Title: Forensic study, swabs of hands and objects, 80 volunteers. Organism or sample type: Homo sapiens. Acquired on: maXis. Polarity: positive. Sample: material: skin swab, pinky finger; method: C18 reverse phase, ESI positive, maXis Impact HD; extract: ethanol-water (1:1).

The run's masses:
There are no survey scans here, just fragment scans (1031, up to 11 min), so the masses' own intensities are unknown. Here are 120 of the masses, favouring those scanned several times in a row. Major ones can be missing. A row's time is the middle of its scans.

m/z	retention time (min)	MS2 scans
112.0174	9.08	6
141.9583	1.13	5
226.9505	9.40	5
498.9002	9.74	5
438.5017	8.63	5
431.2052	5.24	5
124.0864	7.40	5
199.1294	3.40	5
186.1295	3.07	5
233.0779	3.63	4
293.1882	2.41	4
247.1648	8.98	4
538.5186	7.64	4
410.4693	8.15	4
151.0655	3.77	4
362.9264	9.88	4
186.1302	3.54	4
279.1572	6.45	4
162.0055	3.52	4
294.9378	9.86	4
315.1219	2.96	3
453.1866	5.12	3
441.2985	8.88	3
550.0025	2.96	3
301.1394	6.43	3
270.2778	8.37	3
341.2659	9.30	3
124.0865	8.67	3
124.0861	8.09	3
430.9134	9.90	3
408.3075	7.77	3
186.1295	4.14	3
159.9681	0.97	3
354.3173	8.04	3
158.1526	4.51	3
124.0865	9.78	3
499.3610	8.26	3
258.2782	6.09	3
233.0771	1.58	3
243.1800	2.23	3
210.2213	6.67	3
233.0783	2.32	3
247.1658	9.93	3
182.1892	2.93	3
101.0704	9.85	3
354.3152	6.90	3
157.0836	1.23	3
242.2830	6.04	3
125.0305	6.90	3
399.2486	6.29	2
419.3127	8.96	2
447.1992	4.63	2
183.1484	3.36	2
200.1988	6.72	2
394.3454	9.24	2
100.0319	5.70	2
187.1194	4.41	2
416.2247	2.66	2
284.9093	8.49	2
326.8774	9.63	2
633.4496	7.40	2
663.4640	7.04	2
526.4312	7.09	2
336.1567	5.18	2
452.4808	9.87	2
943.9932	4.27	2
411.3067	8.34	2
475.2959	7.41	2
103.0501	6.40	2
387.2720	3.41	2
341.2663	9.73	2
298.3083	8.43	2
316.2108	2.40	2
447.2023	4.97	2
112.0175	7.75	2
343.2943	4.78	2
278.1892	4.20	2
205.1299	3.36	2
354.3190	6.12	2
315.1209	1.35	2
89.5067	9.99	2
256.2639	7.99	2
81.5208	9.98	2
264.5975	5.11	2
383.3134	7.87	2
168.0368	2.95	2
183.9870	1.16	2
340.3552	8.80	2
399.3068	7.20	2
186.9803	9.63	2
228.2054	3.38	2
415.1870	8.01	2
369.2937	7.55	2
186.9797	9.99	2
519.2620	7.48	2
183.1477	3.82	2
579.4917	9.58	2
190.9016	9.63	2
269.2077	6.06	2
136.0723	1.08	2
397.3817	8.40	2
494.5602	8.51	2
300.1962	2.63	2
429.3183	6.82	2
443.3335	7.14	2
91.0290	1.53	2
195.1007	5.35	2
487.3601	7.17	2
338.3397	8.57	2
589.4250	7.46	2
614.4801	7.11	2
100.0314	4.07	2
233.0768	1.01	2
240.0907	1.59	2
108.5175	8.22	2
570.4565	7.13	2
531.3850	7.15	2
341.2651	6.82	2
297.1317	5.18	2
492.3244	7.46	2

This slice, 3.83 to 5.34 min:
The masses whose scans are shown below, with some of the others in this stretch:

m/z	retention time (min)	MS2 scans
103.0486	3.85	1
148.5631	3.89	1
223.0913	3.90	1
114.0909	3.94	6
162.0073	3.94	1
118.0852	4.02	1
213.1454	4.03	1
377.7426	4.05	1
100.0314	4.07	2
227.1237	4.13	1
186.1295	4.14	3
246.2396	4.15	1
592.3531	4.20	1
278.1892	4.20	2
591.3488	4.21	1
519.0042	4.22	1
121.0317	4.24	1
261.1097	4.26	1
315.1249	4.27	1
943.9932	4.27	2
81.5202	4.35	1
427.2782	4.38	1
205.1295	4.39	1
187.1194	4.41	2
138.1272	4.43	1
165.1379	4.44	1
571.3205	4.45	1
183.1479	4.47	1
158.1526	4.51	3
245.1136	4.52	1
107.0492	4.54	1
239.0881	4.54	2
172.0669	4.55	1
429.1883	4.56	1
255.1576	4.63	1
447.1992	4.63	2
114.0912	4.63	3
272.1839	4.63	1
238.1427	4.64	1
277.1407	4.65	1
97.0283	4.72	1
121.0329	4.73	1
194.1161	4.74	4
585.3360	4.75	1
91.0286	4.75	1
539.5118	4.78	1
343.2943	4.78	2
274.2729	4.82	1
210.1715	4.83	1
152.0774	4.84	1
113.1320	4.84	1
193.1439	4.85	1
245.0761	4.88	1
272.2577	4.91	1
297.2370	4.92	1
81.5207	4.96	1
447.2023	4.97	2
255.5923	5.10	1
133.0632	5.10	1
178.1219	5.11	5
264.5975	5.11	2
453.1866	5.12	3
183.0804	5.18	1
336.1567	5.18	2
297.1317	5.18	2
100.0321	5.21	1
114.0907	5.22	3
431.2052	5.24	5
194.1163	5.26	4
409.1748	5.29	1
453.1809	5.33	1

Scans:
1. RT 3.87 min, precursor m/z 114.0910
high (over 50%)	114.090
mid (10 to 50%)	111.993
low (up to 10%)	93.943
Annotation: Ion formula C6H12NO+; adduct and structure open. This scan alone may not settle the call.

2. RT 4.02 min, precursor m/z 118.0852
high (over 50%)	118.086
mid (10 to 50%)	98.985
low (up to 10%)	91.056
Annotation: Best ion formula, uncertain: C5H12NO2+. This scan alone may not settle the call.

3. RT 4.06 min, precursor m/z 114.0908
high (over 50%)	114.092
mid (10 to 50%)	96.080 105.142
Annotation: Ion formula C6H12NO+; adduct and structure open. This scan alone may not settle the call.

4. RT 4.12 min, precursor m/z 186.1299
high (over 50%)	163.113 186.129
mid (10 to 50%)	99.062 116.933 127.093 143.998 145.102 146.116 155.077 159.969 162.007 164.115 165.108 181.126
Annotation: By mass alone: 145.102 C11H13+. No formula scored well. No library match.

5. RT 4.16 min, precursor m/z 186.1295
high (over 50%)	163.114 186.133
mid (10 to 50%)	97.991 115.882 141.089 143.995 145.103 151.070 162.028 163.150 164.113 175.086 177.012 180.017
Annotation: No formula scored well. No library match.

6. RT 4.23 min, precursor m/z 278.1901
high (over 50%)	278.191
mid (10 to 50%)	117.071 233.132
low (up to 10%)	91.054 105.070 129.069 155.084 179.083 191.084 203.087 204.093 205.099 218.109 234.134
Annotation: Ion formula C20H24N+; adduct and structure open. Estimated probability 1.00.
Peak assignments:
  278.191: C20H24N+ precursor
  233.132: C18H17+ loss of C2H7N
  218.109: C17H14+•
  205.099: C16H13+ loss of C4H11N
  204.093: C16H12+•
  191.084: C15H11+ loss of C5H13N
  155.084: C12H11+
  129.069: C10H9+
  117.071: C9H9+
  105.070: C8H9+
  91.054: C7H7+

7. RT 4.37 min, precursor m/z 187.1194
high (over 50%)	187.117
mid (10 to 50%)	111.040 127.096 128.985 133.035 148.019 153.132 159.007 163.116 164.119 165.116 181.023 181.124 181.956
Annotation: Mass differences fit H2S to 153.132. No formula scored well. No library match.

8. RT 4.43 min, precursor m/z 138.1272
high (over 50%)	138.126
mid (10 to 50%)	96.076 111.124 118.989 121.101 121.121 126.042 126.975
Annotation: Ion formula C9H16N+; adduct and structure open. Much of the strong signal is not assigned to this ion.

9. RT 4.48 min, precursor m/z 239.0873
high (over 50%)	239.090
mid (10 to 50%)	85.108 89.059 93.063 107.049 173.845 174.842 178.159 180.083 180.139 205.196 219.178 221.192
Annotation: Best ion formula, uncertain: C10H16NaO5+. Another ion of the same compound would help confirm this. Much of the strong signal is not assigned to this ion.

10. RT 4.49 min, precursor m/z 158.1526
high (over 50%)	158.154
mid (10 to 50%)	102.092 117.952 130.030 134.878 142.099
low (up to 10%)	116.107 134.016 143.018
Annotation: Best ion formula, uncertain: C9H20NO+. This scan alone may not settle the call.

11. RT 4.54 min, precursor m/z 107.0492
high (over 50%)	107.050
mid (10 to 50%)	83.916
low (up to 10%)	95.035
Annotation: Best ion formula, uncertain: C7H7O+. Possibly formed in the source.

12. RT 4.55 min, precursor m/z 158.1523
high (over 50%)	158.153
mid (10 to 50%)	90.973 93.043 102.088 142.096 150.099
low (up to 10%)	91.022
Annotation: Best ion formula, uncertain: C9H20NO+. This scan alone may not settle the call.

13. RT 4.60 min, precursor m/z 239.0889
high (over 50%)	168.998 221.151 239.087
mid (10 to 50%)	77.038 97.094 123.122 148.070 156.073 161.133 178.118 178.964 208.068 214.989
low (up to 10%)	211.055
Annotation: Mass differences fit C6H10O5 to 77.038. No formula scored well. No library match.

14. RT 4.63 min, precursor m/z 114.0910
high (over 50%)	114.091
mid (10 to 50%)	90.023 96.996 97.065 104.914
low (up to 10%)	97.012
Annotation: Ion formula C6H12NO+; adduct and structure open.

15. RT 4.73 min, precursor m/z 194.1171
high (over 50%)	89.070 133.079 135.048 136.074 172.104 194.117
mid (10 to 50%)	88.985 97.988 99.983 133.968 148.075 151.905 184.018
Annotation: Best ion formula, uncertain: C11H16NO2+. This scan alone may not settle the call. Much of the strong signal is not assigned to this ion.

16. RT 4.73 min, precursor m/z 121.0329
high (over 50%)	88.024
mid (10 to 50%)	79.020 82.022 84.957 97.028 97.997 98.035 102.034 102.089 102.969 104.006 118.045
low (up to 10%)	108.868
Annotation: Mass differences fit NH3 to 104.006. No formula scored well. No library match.

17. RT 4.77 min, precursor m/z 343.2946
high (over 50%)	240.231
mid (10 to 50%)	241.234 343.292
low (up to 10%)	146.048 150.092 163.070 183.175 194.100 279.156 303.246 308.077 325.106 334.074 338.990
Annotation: Ion formula C19H39N2O3+; adduct and structure open. Estimated probability 0.99. Class: Carboxylic acids and derivatives.
Peak assignments:
  343.292: C19H39N2O3+ precursor
  240.231: C15H30NO+
  183.175: C12H23O+

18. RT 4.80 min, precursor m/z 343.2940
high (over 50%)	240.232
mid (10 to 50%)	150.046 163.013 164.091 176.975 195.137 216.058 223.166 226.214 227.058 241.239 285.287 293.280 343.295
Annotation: Ion formula C19H39N2O3+; adduct and structure open.

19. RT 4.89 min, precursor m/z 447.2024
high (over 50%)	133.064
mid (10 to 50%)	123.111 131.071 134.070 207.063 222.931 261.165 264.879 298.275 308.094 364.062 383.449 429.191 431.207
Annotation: Mass differences fit H2O to 429.191. By mass alone: 131.071 C6H11O3+. No formula scored well. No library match.

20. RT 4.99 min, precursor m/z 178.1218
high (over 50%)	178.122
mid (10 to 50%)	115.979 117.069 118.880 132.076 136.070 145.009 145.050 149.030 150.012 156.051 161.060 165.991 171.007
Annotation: Best ion formula, uncertain: C11H16NO+. Much of the strong signal is not assigned to this ion.

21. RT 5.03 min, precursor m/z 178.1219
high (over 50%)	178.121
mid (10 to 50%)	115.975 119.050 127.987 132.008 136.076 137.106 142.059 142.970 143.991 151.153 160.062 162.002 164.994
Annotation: Best ion formula, uncertain: C11H16NO+. Much of the strong signal is not assigned to this ion.

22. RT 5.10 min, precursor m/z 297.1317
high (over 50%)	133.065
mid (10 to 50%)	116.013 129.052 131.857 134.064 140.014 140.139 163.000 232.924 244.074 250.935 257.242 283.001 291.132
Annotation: Best ion formula, uncertain: C15H21O6+. This scan alone may not settle the call. Much of the strong signal is not assigned to this ion.

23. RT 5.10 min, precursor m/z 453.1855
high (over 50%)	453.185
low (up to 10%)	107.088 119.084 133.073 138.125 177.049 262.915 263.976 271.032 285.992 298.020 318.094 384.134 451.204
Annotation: Best ion formula, uncertain: C24H30NaO7+. Another ion of the same compound would help confirm this.

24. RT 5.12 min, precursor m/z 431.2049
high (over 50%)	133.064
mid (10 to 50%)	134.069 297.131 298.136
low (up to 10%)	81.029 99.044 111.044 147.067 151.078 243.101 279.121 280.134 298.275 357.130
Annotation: Best ion formula, uncertain: C24H31O7+. Estimated probability 0.79.
Peak assignments:
  357.130: C20H21O6+ loss of C4H10O
  297.131: C15H21O6+
  279.121: C15H19O5+
  243.101: C15H15O3+
  133.064: C9H9O+
  111.044: C6H7O2+

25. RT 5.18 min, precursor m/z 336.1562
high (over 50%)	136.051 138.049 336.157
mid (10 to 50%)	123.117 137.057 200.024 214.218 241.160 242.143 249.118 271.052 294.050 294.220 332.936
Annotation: By mass alone: 123.117 C9H15+. No formula scored well. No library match.

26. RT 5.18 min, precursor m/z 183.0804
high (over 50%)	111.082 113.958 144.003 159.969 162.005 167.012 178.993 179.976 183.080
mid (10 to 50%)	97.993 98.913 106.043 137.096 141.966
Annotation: Best ion formula, uncertain: C13H11O+. This spectrum alone may not be enough to confirm it. Much of the strong signal is not assigned to this ion.

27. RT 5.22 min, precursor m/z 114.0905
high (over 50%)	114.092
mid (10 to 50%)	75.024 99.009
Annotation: Ion formula C6H12NO+; adduct and structure open. This scan alone may not settle the call.

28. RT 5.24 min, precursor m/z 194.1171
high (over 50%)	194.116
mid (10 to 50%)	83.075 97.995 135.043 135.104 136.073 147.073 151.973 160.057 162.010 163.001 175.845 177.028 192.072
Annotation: Best ion formula, uncertain: C11H16NO2+. Much of the strong signal is not assigned to this ion.

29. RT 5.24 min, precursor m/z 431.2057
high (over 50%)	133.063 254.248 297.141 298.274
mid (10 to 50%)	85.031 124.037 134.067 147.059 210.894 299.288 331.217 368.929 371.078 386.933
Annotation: Best ion formula, uncertain: C24H31O7+. This scan alone may not settle the call. Much of the strong signal is not assigned to this ion.

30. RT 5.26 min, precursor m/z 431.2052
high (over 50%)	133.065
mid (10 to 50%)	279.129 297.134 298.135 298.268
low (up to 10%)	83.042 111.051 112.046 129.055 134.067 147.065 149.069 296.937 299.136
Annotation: Best ion formula, uncertain: C24H31O7+. Estimated probability 0.78.
Peak assignments:
  298.135: C22H18O+•
  297.134: C15H21O6+
  147.065: C6H11O4+
  133.065: C9H9O+
  129.055: C6H9O3+

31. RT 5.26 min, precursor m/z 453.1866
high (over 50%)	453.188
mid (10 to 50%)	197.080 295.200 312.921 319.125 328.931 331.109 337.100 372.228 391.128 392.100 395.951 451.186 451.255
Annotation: Best ion formula, uncertain: C24H30NaO7+. Another ion of the same compound would help confirm this. Much of the strong signal is not assigned to this ion.

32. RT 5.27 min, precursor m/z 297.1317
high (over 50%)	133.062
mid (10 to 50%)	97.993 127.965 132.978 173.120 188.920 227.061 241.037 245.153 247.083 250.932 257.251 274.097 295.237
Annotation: Best ion formula, uncertain: C15H21O6+. Possibly formed in the source. Much of the strong signal is not assigned to this ion.

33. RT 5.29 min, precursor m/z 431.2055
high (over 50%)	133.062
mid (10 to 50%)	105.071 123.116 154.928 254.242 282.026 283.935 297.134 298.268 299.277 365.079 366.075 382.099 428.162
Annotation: Best ion formula, uncertain: C24H31O7+. Much of the strong signal is not assigned to this ion.

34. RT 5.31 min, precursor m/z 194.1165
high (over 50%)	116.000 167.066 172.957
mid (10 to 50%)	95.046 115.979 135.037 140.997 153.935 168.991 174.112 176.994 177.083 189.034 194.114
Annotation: Best ion formula, uncertain: C11H16NO2+. Much of the strong signal is not assigned to this ion.

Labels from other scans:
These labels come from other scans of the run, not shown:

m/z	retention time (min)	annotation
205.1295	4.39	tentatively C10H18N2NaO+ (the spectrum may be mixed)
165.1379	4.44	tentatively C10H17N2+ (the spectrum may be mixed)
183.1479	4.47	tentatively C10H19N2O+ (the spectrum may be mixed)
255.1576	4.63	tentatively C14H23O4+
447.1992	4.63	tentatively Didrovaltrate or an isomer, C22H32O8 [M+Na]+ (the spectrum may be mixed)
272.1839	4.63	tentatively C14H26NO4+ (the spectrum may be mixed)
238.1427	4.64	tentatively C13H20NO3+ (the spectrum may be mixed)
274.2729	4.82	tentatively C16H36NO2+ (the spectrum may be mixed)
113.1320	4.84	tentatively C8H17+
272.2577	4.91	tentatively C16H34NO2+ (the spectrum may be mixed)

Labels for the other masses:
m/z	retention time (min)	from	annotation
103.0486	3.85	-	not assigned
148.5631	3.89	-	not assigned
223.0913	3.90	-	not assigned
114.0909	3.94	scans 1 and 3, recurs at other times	probably C6H12NO+ (perhaps background, or a peak's tail)
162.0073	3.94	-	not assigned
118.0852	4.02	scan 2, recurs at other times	tentatively C5H12NO2+ (perhaps background, or a peak's tail)
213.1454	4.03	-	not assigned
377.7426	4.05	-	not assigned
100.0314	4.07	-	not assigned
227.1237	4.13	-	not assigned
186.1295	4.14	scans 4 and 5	not assigned
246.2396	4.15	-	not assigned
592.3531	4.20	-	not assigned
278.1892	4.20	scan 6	C20H24N+
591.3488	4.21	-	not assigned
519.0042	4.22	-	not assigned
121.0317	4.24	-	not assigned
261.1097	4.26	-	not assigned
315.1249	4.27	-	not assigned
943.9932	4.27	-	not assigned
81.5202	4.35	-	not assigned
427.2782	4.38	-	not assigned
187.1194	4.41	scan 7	not assigned
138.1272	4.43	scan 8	probably C9H16N+ (the spectrum may be mixed)
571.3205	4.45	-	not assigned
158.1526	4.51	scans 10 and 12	tentatively C9H20NO+
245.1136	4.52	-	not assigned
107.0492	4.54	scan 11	tentatively C7H7O+
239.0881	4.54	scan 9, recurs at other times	tentatively C10H16NaO5+ (the spectrum may be mixed) (perhaps background, or a peak's tail)
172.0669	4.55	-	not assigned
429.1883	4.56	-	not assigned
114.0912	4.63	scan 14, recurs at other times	probably C6H12NO+ (perhaps background, or a peak's tail)
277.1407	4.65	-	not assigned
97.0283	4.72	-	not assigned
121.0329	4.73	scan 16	not assigned
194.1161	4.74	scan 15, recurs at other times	tentatively C11H16NO2+ (the spectrum may be mixed) (perhaps background, or a peak's tail)
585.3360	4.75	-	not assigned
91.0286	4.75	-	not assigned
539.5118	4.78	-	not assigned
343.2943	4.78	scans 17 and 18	C19H39N2O3+
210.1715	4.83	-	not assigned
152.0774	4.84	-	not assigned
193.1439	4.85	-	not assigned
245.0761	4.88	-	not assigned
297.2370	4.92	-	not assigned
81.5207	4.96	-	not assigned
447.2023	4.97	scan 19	not assigned
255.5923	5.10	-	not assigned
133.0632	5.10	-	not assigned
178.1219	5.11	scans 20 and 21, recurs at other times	tentatively C11H16NO+ (the spectrum may be mixed) (perhaps background, or a peak's tail)
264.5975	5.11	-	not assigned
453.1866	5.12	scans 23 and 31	tentatively C24H30NaO7+
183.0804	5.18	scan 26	tentatively C13H11O+ (the spectrum may be mixed)
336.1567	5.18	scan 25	not assigned
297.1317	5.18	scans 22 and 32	tentatively C15H21O6+ (the spectrum may be mixed)
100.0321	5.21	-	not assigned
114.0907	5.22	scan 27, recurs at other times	probably C6H12NO+ (perhaps background, or a peak's tail)
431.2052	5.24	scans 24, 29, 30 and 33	tentatively C24H31O7+
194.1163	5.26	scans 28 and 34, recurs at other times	tentatively C11H16NO2+ (the spectrum may be mixed) (perhaps background, or a peak's tail)
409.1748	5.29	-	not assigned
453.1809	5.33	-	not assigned